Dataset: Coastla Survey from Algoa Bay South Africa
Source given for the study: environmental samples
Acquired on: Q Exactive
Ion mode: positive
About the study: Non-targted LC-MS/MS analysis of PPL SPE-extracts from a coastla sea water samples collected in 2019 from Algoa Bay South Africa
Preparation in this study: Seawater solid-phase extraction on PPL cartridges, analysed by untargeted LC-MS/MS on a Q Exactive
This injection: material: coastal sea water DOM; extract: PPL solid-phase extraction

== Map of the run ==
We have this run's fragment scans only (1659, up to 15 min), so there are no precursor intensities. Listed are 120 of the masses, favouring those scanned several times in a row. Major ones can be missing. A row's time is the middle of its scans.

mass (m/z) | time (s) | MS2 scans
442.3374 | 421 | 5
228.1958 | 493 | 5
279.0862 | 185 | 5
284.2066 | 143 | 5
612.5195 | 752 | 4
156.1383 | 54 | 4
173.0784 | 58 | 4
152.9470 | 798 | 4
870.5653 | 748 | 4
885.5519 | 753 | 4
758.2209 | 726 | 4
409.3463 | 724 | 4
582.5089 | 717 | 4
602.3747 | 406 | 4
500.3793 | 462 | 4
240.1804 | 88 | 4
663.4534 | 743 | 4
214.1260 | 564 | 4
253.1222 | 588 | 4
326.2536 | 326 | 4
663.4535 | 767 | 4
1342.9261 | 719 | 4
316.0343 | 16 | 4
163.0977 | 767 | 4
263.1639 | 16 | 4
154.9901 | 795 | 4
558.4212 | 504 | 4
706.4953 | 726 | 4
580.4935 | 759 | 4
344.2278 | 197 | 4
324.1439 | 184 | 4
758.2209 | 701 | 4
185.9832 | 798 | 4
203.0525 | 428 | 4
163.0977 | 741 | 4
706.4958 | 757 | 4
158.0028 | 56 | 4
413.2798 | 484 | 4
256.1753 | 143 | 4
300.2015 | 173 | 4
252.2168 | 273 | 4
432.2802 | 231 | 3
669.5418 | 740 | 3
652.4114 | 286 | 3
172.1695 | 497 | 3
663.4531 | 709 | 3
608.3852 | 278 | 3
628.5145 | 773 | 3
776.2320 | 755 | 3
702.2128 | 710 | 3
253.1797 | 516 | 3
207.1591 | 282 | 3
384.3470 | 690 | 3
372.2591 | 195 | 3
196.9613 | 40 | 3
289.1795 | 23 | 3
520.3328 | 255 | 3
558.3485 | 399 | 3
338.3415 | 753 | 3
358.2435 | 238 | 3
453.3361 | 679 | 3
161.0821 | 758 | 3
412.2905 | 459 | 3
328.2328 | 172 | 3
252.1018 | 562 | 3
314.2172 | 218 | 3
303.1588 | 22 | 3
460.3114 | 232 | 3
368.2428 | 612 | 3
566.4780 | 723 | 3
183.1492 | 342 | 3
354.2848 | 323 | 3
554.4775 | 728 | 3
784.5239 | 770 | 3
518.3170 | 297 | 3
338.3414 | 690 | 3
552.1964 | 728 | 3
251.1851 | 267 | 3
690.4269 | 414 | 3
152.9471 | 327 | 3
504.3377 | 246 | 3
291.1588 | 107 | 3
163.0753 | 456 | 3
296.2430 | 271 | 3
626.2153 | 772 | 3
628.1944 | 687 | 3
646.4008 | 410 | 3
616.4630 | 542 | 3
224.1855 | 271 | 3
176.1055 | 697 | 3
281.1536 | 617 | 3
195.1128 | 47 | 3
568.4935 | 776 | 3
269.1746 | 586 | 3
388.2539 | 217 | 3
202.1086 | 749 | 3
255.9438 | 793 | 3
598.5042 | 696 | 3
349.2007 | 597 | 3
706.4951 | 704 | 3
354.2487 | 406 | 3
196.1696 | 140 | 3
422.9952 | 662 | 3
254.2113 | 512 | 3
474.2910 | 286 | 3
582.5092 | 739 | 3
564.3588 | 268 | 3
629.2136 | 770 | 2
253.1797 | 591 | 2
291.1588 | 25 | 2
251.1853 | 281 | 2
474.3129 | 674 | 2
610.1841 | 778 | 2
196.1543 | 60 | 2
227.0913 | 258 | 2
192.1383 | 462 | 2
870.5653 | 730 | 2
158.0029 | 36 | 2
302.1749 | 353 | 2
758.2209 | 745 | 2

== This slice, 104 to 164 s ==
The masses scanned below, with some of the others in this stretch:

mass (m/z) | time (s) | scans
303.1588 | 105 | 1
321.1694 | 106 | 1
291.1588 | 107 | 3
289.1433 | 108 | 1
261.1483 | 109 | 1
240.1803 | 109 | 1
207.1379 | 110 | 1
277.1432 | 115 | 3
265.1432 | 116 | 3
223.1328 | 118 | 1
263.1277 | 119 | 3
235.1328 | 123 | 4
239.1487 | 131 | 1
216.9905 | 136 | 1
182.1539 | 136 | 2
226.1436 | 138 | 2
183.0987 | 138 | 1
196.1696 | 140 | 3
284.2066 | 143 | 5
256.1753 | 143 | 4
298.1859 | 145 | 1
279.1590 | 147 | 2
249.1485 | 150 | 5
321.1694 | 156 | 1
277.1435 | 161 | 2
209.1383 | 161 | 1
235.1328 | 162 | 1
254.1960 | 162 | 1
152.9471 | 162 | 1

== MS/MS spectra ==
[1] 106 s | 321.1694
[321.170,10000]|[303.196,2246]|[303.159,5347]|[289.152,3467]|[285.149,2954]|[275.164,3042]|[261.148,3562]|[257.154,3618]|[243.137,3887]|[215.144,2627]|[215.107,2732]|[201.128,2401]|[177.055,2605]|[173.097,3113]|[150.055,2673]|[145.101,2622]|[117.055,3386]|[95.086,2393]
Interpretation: The ion is C18H25O5+. Estimated probability 0.99.
Peak formulas, by exact mass: m/z 95.086 C7H11+; m/z 117.055 C5H9O3+; m/z 145.101 C11H13+ loss of C7H12O5; m/z 173.097 C12H13O+ loss of C6H12O4; m/z 177.055 C10H9O3+ loss of C8H16O2; m/z 201.128 C14H17O+ loss of C4H8O4; m/z 215.107 C14H15O2+ loss of C4H10O3; m/z 215.144 C15H19O+ loss of C3H6O4; m/z 257.154 C17H21O2+ loss of CH2O2 + H2O; m/z 261.148 C16H21O3+ loss of C2H4O2; m/z 275.164 C17H23O3+ loss of CH2O2; m/z 285.149 C18H21O3+ loss of 2 H2O; m/z 303.159 C18H23O4+ loss of H2O; m/z 321.170 C18H25O5+ (precursor)

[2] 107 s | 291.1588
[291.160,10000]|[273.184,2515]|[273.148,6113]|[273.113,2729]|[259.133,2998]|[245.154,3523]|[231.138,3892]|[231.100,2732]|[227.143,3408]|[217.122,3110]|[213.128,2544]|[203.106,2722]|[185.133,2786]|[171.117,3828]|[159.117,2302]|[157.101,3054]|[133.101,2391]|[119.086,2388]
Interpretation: The ion is C17H23O4+. Estimated probability 1.00.
Peak formulas, by exact mass: m/z 119.086 C9H11+ loss of C8H12O4; m/z 133.101 C10H13+ loss of C7H10O4; m/z 157.101 C12H13+ loss of C5H10O4; m/z 159.117 C12H15+ loss of C5H8O4; m/z 171.117 C13H15+ loss of C4H8O4; m/z 185.133 C14H17+ loss of C3H6O4; m/z 203.106 C13H15O2+ loss of C4H8O2; m/z 213.128 C15H17O+ loss of C2H6O3; m/z 227.143 C16H19O+ loss of CH2O2 + H2O; m/z 231.138 C15H19O2+ loss of C2H4O2; m/z 245.154 C16H21O2+ loss of CH2O2; m/z 259.133 C16H19O3+ loss of CH4O; m/z 273.148 C17H21O3+ loss of H2O; m/z 291.160 C17H23O4+ (precursor)

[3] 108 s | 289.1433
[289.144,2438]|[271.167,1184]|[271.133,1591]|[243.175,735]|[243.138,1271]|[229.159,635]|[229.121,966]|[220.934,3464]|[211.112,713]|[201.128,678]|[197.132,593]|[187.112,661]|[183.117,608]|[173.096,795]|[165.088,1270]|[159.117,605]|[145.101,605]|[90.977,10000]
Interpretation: The ion is C17H21O4+. Some main peaks are unassigned, so the spectrum may be mixed.

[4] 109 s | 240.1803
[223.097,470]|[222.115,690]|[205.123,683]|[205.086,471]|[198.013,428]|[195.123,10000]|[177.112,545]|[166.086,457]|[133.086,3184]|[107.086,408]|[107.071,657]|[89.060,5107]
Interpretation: Likely formula C10H22O5 ([M+NH4]+, ion C10H26NO5+). Estimated probability 0.90. Likely class: Organooxygen compounds.
Ranked candidates for C10H22O5 [M+NH4]+: 3,6,9,12-Tetraoxatetradecan-1-ol, CCOCCOCCOCCOCCO: 43%; other: 57%
Peak formulas, by exact mass: m/z 89.060 C4H9O2+; m/z 107.071 C4H11O3+ loss of C6H15NO2; m/z 107.086 C8H11+; m/z 177.112 C8H17O4+; m/z 195.123 C8H19O5+ loss of C2H7N

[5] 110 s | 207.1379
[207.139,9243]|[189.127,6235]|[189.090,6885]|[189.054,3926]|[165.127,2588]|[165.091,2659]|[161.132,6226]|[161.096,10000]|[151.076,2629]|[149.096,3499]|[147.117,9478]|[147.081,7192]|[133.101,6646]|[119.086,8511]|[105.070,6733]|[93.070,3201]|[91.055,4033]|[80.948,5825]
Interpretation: Likely formula C13H18O2 ([M+H]+, ion C13H19O2+). Estimated probability 0.76.
Ranked candidates for C13H18O2 [M+H]+: 4-Oxo-b-ionone, CC(=O)C=CC1=C(C)C(=O)CCC1(C)C: 7%; CC1=CCC2(O1)C(C)=CC(=O)CC2(C)C: 6%; 3,5,5-trimethyl-4-[(E)-3-oxobut-1-enyl]cyclohex-3-en-1-one, CC(=O)C=CC1=C(C)CC(=O)CC1(C)C: 5%; other: 82%
Peak formulas, by exact mass: m/z 91.055 C7H7+ loss of C6H12O2; m/z 93.070 C7H9+ loss of C6H10O2; m/z 105.070 C8H9+ loss of C5H10O2; m/z 119.086 C9H11+ loss of C4H8O2; m/z 133.101 C10H13+ loss of C3H6O2; m/z 147.081 C10H11O+ loss of C3H8O; m/z 147.117 C11H15+ loss of C2H4O2; m/z 149.096 C10H13O+ loss of C3H6O; m/z 151.076 C9H11O2+ loss of C4H8; m/z 161.096 C11H13O+ loss of C2H6O; m/z 161.132 C12H17+ loss of CH2O2; m/z 165.091 C10H13O2+ loss of C3H6; m/z 165.127 C11H17O+ loss of C2H2O; m/z 189.127 C13H17O+ loss of H2O; m/z 207.139 C13H19O2+ (precursor)

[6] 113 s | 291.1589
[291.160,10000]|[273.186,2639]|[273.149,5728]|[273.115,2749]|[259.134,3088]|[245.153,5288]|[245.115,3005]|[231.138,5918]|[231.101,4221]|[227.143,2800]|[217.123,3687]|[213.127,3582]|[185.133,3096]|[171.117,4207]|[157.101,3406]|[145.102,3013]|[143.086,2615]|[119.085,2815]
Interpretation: The ion is C17H23O4+. Estimated probability 0.99.
Peak formulas, by exact mass: m/z 119.085 C9H11+ loss of C8H12O4; m/z 143.086 C11H11+ loss of C6H12O4; m/z 145.102 C11H13+ loss of C6H10O4; m/z 157.101 C12H13+ loss of C5H10O4; m/z 171.117 C13H15+ loss of C4H8O4; m/z 185.133 C14H17+ loss of C3H6O4; m/z 213.127 C15H17O+ loss of C2H6O3; m/z 217.123 C14H17O2+ loss of C3H6O2; m/z 227.143 C16H19O+ loss of CH2O2 + H2O; m/z 231.101 C14H15O3+ loss of C3H8O; m/z 231.138 C15H19O2+ loss of C2H4O2; m/z 245.153 C16H21O2+ loss of CH2O2; m/z 259.134 C16H19O3+ loss of CH4O; m/z 273.149 C17H21O3+ loss of H2O; m/z 291.160 C17H23O4+ (precursor)

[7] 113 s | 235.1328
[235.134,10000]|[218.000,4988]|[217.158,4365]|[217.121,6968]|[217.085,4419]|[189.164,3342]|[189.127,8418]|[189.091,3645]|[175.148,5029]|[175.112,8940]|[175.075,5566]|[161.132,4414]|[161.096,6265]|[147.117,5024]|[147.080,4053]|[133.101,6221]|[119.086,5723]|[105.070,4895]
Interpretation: The ion is C14H19O3+. Estimated probability 1.00.
Peak formulas, by exact mass: m/z 105.070 C8H9+ loss of C6H10O3; m/z 119.086 C9H11+ loss of C5H8O3; m/z 133.101 C10H13+ loss of C4H6O3; m/z 147.080 C10H11O+ loss of C4H8O2; m/z 147.117 C11H15+ loss of C3H4O3; m/z 161.096 C11H13O+ loss of C3H6O2; m/z 161.132 C12H17+ loss of C2H2O3; m/z 175.075 C11H11O2+ loss of C3H8O; m/z 175.112 C12H15O+ loss of C2H4O2; m/z 189.091 C12H13O2+ loss of C2H6O; m/z 189.127 C13H17O+ loss of CH2O2; m/z 235.134 C14H19O3+ (precursor)

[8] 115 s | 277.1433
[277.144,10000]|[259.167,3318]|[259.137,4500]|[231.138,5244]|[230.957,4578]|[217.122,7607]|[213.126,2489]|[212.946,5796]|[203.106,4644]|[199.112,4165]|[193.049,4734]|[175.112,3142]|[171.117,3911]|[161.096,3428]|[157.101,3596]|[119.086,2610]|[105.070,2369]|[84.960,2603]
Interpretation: The ion is C16H21O4+. Estimated probability 0.99.
Peak formulas, by exact mass: m/z 105.070 C8H9+ loss of C8H12O4; m/z 119.086 C9H11+ loss of C7H10O4; m/z 157.101 C12H13+ loss of C4H8O4; m/z 161.096 C11H13O+ loss of C5H8O3; m/z 171.117 C13H15+ loss of C3H6O4; m/z 175.112 C12H15O+ loss of C4H6O3; m/z 193.049 C10H9O4+ loss of C6H12; m/z 199.112 C14H15O+ loss of C2H6O3; m/z 203.106 C13H15O2+ loss of C3H6O2; m/z 217.122 C14H17O2+ loss of C2H4O2; m/z 231.138 C15H19O2+ loss of CH2O2; m/z 277.144 C16H21O4+ (precursor)

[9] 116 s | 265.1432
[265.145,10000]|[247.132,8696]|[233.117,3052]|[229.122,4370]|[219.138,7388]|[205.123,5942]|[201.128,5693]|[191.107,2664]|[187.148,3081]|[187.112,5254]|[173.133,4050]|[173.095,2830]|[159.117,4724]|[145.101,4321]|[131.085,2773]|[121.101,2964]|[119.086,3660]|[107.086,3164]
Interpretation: The ion is C15H21O4+. Estimated probability 1.00.
Peak formulas, by exact mass: m/z 107.086 C8H11+ loss of C7H10O4; m/z 119.086 C9H11+ loss of C6H10O4; m/z 121.101 C9H13+ loss of C6H8O4; m/z 131.085 C10H11+ loss of C5H10O4; m/z 145.101 C11H13+ loss of C4H8O4; m/z 159.117 C12H15+ loss of C3H6O4; m/z 173.133 C13H17+ loss of C2H4O4; m/z 187.112 C13H15O+ loss of C2H6O3; m/z 187.148 C14H19+ loss of CH2O4; m/z 191.107 C12H15O2+ loss of C3H6O2; m/z 201.128 C14H17O+ loss of CH2O2 + H2O; m/z 205.123 C13H17O2+ loss of C2H4O2; m/z 219.138 C14H19O2+ loss of CH2O2; m/z 229.122 C15H17O2+ loss of 2 H2O; m/z 233.117 C14H17O3+ loss of CH4O; m/z 265.145 C15H21O4+ (precursor)

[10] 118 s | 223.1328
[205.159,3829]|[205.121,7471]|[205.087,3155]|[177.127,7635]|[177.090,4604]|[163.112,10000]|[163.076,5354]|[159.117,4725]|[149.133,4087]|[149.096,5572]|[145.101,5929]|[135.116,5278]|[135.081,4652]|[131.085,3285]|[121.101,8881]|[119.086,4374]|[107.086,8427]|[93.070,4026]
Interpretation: The ion is C13H19O3+. Estimated probability 1.00.
Peak formulas, by exact mass: m/z 93.070 C7H9+ loss of C6H10O3; m/z 107.086 C8H11+ loss of C5H8O3; m/z 119.086 C9H11+ loss of C4H8O3; m/z 121.101 C9H13+ loss of C4H6O3; m/z 131.085 C10H11+ loss of C3H8O3; m/z 135.081 C9H11O+ loss of C4H8O2; m/z 135.116 C10H15+ loss of C3H4O3; m/z 145.101 C11H13+ loss of C2H6O3; m/z 149.096 C10H13O+ loss of C3H6O2; m/z 149.133 C11H17+ loss of C2H2O3; m/z 159.117 C12H15+ loss of CH2O2 + H2O; m/z 163.076 C10H11O2+ loss of C3H8O; m/z 163.112 C11H15O+ loss of C2H4O2; m/z 177.127 C12H17O+ loss of CH2O2

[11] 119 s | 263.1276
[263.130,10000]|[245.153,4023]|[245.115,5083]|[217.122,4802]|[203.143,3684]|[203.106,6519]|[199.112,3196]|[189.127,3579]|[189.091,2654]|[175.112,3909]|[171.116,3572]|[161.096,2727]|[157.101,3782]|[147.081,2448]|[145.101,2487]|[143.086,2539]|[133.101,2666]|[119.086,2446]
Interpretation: The ion is C15H19O4+. Estimated probability 1.00.
Peak formulas, by exact mass: m/z 119.086 C9H11+ loss of C6H8O4; m/z 133.101 C10H13+ loss of C5H6O4; m/z 143.086 C11H11+ loss of C4H8O4; m/z 145.101 C11H13+ loss of C4H6O4; m/z 147.081 C10H11O+ loss of C5H8O3; m/z 157.101 C12H13+ loss of C3H6O4; m/z 161.096 C11H13O+ loss of C4H6O3; m/z 171.116 C13H15+ loss of C2H4O4; m/z 175.112 C12H15O+ loss of C3H4O3; m/z 189.091 C12H13O2+ loss of C3H6O2; m/z 189.127 C13H17O+ loss of C2H2O3; m/z 199.112 C14H15O+ loss of CH2O2 + H2O; m/z 203.106 C13H15O2+ loss of C2H4O2; m/z 217.122 C14H17O2+ loss of CH2O2; m/z 263.130 C15H19O4+ (precursor)

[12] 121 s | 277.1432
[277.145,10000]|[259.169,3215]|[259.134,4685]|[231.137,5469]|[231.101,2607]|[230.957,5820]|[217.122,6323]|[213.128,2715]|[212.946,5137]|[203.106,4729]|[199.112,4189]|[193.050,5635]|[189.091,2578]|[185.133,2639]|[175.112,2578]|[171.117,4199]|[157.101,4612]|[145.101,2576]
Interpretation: The ion is C16H21O4+. Estimated probability 0.99.
Peak formulas, by exact mass: m/z 145.101 C11H13+ loss of C5H8O4; m/z 157.101 C12H13+ loss of C4H8O4; m/z 171.117 C13H15+ loss of C3H6O4; m/z 175.112 C12H15O+ loss of C4H6O3; m/z 185.133 C14H17+ loss of C2H4O4; m/z 189.091 C12H13O2+ loss of C4H8O2; m/z 193.050 C10H9O4+ loss of C6H12; m/z 199.112 C14H15O+ loss of C2H6O3; m/z 213.128 C15H17O+ loss of CH2O2 + H2O; m/z 217.122 C14H17O2+ loss of C2H4O2; m/z 259.134 C16H19O3+ loss of H2O; m/z 277.145 C16H21O4+ (precursor)

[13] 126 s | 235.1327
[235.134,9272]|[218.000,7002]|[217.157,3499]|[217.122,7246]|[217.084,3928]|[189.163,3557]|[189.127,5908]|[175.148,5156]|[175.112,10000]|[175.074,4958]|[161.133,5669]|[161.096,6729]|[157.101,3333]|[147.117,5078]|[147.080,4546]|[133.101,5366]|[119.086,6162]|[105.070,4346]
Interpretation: The ion is C14H19O3+. Estimated probability 1.00.
Peak formulas, by exact mass: m/z 105.070 C8H9+ loss of C6H10O3; m/z 119.086 C9H11+ loss of C5H8O3; m/z 133.101 C10H13+ loss of C4H6O3; m/z 147.080 C10H11O+ loss of C4H8O2; m/z 147.117 C11H15+ loss of C3H4O3; m/z 157.101 C12H13+ loss of C2H6O3; m/z 161.096 C11H13O+ loss of C3H6O2; m/z 161.133 C12H17+ loss of C2H2O3; m/z 175.112 C12H15O+ loss of C2H4O2; m/z 189.127 C13H17O+ loss of CH2O2; m/z 235.134 C14H19O3+ (precursor)

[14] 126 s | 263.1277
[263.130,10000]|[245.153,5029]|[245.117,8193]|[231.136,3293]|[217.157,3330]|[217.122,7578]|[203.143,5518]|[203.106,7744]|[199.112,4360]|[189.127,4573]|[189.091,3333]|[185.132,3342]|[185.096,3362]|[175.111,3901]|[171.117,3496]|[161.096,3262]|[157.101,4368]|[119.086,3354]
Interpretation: The ion is C15H19O4+. Estimated probability 1.00.
Peak formulas, by exact mass: m/z 119.086 C9H11+ loss of C6H8O4; m/z 157.101 C12H13+ loss of C3H6O4; m/z 161.096 C11H13O+ loss of C4H6O3; m/z 171.117 C13H15+ loss of C2H4O4; m/z 175.111 C12H15O+ loss of C3H4O3; m/z 185.096 C13H13O+ loss of C2H6O3; m/z 185.132 C14H17+ loss of CH2O4; m/z 189.091 C12H13O2+ loss of C3H6O2; m/z 189.127 C13H17O+ loss of C2H2O3; m/z 199.112 C14H15O+ loss of CH2O2 + H2O; m/z 245.117 C15H17O3+ loss of H2O; m/z 263.130 C15H19O4+ (precursor)

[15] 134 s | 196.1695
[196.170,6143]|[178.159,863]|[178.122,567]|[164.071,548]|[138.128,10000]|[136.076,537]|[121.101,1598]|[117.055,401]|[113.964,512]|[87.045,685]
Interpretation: Tentative composition C12H22NO+. This spectrum alone may not be enough to confirm it. Estimated probability 0.69.
Peak formulas, by exact mass: m/z 121.101 C9H13+ loss of C3H9NO; m/z 138.128 C9H16N+ loss of C3H6O; m/z 178.159 C12H20N+ loss of H2O; m/z 196.170 C12H22NO+ (precursor)

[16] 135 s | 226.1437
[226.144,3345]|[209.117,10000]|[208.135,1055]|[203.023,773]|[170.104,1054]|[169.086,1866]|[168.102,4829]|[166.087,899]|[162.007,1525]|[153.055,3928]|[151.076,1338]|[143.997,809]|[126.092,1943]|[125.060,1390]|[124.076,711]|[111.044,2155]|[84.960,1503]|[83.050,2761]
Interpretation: The ion is C12H20NO3+. Estimated probability 1.00.
Peak formulas, by exact mass: m/z 83.050 C5H7O+ loss of C7H13NO2; m/z 111.044 C6H7O2+ loss of C6H13NO; m/z 124.076 C7H10NO+ loss of C5H10O2; m/z 125.060 C7H9O2+ loss of C5H11NO; m/z 126.092 C7H12NO+ loss of C5H8O2; m/z 151.076 C9H11O2+ loss of C3H9NO; m/z 153.055 C8H9O3+ loss of C4H11N; m/z 166.087 C9H12NO2+ loss of C3H8O; m/z 168.102 C9H14NO2+ loss of C3H6O; m/z 169.086 C9H13O3+ loss of C3H7N; m/z 209.117 C12H17O3+ loss of NH3; m/z 226.144 C12H20NO3+ (precursor)

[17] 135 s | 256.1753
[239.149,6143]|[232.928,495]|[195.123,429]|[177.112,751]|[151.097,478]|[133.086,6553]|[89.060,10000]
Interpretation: C10H22O6, seen as [M+NH4]+; assigned to pentaethylene glycol, OCCOCCOCCOCCOCCO. Estimated probability 0.91.
Ranked candidates for C10H22O6 [M+NH4]+: pentaethylene glycol, OCCOCCOCCOCCOCCO: 91%; other: 9%
Peak formulas, by exact mass: m/z 89.060 C4H9O2+; m/z 133.086 C6H13O3+; m/z 151.097 C6H15O4+ loss of C4H11NO2; m/z 177.112 C8H17O4+; m/z 195.123 C8H19O5+ loss of C2H7NO; m/z 239.149 C10H23O6+ loss of NH3

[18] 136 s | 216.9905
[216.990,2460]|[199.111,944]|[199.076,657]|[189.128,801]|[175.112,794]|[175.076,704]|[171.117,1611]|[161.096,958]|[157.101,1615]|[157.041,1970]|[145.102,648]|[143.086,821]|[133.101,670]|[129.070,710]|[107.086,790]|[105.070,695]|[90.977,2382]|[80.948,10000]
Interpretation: Unknown.

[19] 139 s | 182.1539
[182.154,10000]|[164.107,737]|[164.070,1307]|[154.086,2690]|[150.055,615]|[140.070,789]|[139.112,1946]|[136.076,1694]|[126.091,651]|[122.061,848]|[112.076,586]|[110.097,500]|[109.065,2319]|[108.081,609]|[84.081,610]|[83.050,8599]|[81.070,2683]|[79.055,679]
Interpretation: The ion is C11H20NO+. Estimated probability 0.98.
Peak formulas, by exact mass: m/z 79.055 C6H7+ loss of C5H13NO; m/z 81.070 C6H9+ loss of C5H11NO; m/z 83.050 C5H7O+ loss of C6H13N; m/z 84.081 C5H10N+ loss of C6H10O; m/z 108.081 C7H10N+ loss of C4H10O; m/z 109.065 C7H9O+ loss of C4H11N; m/z 110.097 C7H12N+ loss of C4H8O; m/z 112.076 C6H10NO+ loss of C5H10; m/z 126.091 C7H12NO+ loss of C4H8; m/z 139.112 C9H15O+ loss of C2H5N; m/z 182.154 C11H20NO+ (precursor)

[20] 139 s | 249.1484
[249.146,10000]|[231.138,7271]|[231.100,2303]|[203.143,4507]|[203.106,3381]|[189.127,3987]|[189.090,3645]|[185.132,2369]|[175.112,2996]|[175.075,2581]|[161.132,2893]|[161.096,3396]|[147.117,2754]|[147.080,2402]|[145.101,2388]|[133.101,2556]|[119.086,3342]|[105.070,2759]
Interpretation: Tentative: parthenolide (C15H20O3, [M+H]+), C=C1C(=O)OC2C1CCC(C)=CCCC1(C)OC21, or a close isomer. Alternative with the same formula: Damsin (C=C1C(=O)OC2C1CCC(C)C1CCC(=O)C12C).
Peak formulas, by exact mass: m/z 105.070 C8H9+ loss of C7H12O3; m/z 119.086 C9H11+ loss of C6H10O3; m/z 133.101 C10H13+ loss of C5H8O3; m/z 145.101 C11H13+ loss of C4H8O3; m/z 147.080 C10H11O+ loss of C5H10O2; m/z 147.117 C11H15+ loss of C4H6O3; m/z 161.096 C11H13O+ loss of C4H8O2; m/z 161.132 C12H17+ loss of C3H4O3; m/z 175.112 C12H15O+ loss of C3H6O2; m/z 185.132 C14H17+ loss of CH2O2 + H2O; m/z 189.127 C13H17O+ loss of C2H4O2; m/z 203.143 C14H19O+ loss of CH2O2; m/z 231.138 C15H19O2+ loss of H2O

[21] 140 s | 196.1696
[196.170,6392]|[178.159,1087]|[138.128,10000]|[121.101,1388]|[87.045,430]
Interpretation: The ion is C12H22NO+. Estimated probability 0.99.
Peak formulas, by exact mass: m/z 121.101 C9H13+ loss of C3H9NO; m/z 138.128 C9H16N+ loss of C3H6O; m/z 178.159 C12H20N+ loss of H2O; m/z 196.170 C12H22NO+ (precursor)

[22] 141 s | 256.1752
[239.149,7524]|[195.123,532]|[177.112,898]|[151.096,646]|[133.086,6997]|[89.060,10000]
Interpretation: C10H22O6, seen as [M+NH4]+; assigned to pentaethylene glycol, OCCOCCOCCOCCOCCO. Estimated probability 0.91. Likely class: Organooxygen compounds.
Ranked candidates for C10H22O6 [M+NH4]+: pentaethylene glycol, OCCOCCOCCOCCOCCO: 91%; other: 9%
Peak formulas, by exact mass: m/z 89.060 C4H9O2+; m/z 133.086 C6H13O3+; m/z 151.096 C6H15O4+ loss of C4H11NO2; m/z 177.112 C8H17O4+; m/z 195.123 C8H19O5+ loss of C2H7NO; m/z 239.149 C10H23O6+ loss of NH3

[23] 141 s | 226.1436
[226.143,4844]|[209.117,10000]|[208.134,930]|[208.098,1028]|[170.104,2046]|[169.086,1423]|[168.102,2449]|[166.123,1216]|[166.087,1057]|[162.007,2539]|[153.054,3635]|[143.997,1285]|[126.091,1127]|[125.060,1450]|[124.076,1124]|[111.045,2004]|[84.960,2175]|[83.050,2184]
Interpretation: Likely formula C12H19NO3 ([M+H]+, ion C12H20NO3+). Estimated probability 0.82.
Peak formulas, by exact mass: m/z 83.050 C5H7O+ loss of C7H13NO2; m/z 111.045 C6H7O2+ loss of C6H13NO; m/z 124.076 C7H10NO+ loss of C5H10O2; m/z 125.060 C7H9O2+ loss of C5H11NO; m/z 126.091 C7H12NO+ loss of C5H8O2; m/z 153.054 C8H9O3+ loss of C4H11N; m/z 166.087 C9H12NO2+ loss of C3H8O; m/z 166.123 C10H16NO+ loss of C2H4O2; m/z 168.102 C9H14NO2+ loss of C3H6O; m/z 169.086 C9H13O3+ loss of C3H7N; m/z 208.134 C12H18NO2+ loss of H2O; m/z 209.117 C12H17O3+ loss of NH3; m/z 226.143 C12H20NO3+ (precursor)

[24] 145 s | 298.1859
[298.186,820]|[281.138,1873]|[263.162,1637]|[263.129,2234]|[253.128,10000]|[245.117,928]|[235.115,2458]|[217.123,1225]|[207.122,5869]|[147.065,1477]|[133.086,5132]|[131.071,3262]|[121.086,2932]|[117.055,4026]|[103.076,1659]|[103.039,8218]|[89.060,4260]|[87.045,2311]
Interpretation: Likely formula C12H24O7 ([M+NH4]+, ion C12H28NO7+). Estimated probability 0.93.
Ranked candidates for C12H24O7 [M+NH4]+: CCOC(=O)COCCOCCOCCOCCO: 48%; other: 52%
Peak formulas, by exact mass: m/z 87.045 C4H7O2+; m/z 89.060 C4H9O2+; m/z 103.039 C4H7O3+; m/z 103.076 C5H11O2+ loss of C7H17NO5; m/z 117.055 C5H9O3+; m/z 121.086 C5H13O3+ loss of C7H15NO4; m/z 131.071 C6H11O3+; m/z 133.086 C6H13O3+ loss of C6H15NO4; m/z 147.065 C6H11O4+; m/z 207.122 C9H19O5+ loss of C3H9NO2; m/z 253.128 C10H21O7+ loss of C2H7N; m/z 298.186 C12H28NO7+ (precursor)

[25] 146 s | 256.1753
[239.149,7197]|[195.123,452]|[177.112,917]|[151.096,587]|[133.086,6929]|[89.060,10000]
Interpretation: C10H22O6, seen as [M+NH4]+; assigned to pentaethylene glycol, OCCOCCOCCOCCOCCO. Estimated probability 0.91.
Ranked candidates for C10H22O6 [M+NH4]+: pentaethylene glycol, OCCOCCOCCOCCOCCO: 91%; other: 9%
Peak formulas, by exact mass: m/z 89.060 C4H9O2+; m/z 133.086 C6H13O3+; m/z 151.096 C6H15O4+ loss of C4H11NO2; m/z 177.112 C8H17O4+; m/z 195.123 C8H19O5+ loss of C2H7NO; m/z 239.149 C10H23O6+ loss of NH3

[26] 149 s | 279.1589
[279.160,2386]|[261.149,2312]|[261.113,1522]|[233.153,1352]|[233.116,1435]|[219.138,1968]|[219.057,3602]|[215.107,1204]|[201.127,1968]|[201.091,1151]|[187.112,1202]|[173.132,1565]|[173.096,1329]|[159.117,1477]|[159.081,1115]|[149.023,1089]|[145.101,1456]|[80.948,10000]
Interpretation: Likely formula C16H22O4 ([M+H]+, ion C16H23O4+). Estimated probability 0.93.
Peak formulas, by exact mass: m/z 145.101 C11H13+ loss of C5H10O4; m/z 149.023 C8H5O3+ loss of C8H18O; m/z 159.081 C11H11O+ loss of C5H12O3; m/z 159.117 C12H15+ loss of C4H8O4; m/z 173.096 C12H13O+ loss of C4H10O3; m/z 173.132 C13H17+ loss of C3H6O4; m/z 187.112 C13H15O+ loss of C3H8O3; m/z 201.091 C13H13O2+; m/z 201.127 C14H17O+ loss of C2H6O3; m/z 215.107 C14H15O2+; m/z 219.138 C14H19O2+ loss of C2H4O2; m/z 261.149 C16H21O3+ loss of H2O; m/z 279.160 C16H23O4+ (precursor)

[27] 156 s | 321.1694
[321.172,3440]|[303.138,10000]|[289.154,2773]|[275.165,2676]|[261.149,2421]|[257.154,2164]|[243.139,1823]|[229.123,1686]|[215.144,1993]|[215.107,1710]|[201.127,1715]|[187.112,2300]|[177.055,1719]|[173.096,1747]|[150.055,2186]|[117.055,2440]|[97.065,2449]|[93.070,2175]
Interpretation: Tentative composition C18H25O5+. Estimated probability 0.87.
Peak formulas, by exact mass: m/z 93.070 C7H9+; m/z 97.065 C6H9O+; m/z 117.055 C5H9O3+; m/z 173.096 C12H13O+ loss of C6H12O4; m/z 177.055 C10H9O3+ loss of C8H16O2; m/z 187.112 C13H15O+ loss of C5H10O4; m/z 201.127 C14H17O+ loss of C4H8O4; m/z 215.107 C14H15O2+ loss of C4H10O3; m/z 215.144 C15H19O+ loss of C3H6O4; m/z 229.123 C15H17O2+ loss of C3H8O3; m/z 243.139 C16H19O2+ loss of C2H6O3; m/z 257.154 C17H21O2+ loss of CH2O2 + H2O; m/z 261.149 C16H21O3+ loss of C2H4O2; m/z 275.165 C17H23O3+ loss of CH2O2; m/z 321.172 C18H25O5+ (precursor)

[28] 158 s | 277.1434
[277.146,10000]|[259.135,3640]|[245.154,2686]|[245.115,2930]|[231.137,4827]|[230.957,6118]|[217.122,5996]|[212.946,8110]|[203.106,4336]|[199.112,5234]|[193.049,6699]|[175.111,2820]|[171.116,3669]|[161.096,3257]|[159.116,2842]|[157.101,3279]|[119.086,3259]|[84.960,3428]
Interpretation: Fragments with one fitting formula: 157.101 C12H13+, 119.086 C9H11+.

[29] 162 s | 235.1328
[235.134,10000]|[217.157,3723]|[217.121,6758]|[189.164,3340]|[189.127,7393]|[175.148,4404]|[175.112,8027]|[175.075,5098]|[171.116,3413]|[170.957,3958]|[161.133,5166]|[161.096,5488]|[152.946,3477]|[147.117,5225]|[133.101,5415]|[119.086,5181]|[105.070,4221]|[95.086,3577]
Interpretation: Losses from the precursor: CH2O2 to 189.127, C2H4O2 to 175.112, CH2O2 + H2O to 171.116, C2H2O3 to 161.133. Fragments with one fitting formula: 161.133 C12H17+, 161.096 C11H13O+, 147.117 C11H15+, 133.101 C10H13+, 119.086 C9H11+, 105.070 C8H9+, 95.086 C7H11+.

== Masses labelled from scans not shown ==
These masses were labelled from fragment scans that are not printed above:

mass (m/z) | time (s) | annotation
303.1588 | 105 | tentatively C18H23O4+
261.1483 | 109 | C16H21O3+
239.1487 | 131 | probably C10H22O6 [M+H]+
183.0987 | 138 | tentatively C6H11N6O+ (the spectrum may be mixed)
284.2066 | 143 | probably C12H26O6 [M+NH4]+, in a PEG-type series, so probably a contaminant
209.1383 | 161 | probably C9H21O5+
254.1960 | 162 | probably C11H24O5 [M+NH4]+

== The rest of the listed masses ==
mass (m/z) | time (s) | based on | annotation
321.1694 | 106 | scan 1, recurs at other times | C18H25O5+ (perhaps background, or a peak's tail)
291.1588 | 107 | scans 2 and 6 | C17H23O4+
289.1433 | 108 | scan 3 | probably C17H21O4+ (the spectrum may be mixed)
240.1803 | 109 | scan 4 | probably C10H22O5 [M+NH4]+
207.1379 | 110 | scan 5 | probably C13H18O2 [M+H]+
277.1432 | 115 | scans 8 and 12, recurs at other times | C16H21O4+ (perhaps background, or a peak's tail)
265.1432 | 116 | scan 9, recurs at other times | C15H21O4+ (perhaps background, or a peak's tail)
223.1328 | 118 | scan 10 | C13H19O3+
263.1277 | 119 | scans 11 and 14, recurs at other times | C15H19O4+ (perhaps background, or a peak's tail)
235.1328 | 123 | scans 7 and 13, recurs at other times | C14H19O3+ (perhaps background, or a peak's tail)
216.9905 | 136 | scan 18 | no label
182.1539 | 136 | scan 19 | C11H20NO+
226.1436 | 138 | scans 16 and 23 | probably C12H19NO3 [M+H]+
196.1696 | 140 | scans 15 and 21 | tentatively C12H22NO+
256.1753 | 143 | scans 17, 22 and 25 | pentaethylene glycol, C10H22O6 [M+NH4]+, usually a lab contaminant
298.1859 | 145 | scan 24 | probably C12H24O7 [M+NH4]+
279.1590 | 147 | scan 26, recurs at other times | probably C16H22O4 [M+H]+ (perhaps background, or a peak's tail)
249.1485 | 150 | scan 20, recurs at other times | tentatively parthenolide or an isomer, C15H20O3 [M+H]+ (perhaps background, or a peak's tail)
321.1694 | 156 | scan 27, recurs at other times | tentatively C18H25O5+ (perhaps background, or a peak's tail)
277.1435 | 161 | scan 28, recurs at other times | no label (perhaps background, or a peak's tail)
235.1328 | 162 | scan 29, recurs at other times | no label (perhaps background, or a peak's tail)
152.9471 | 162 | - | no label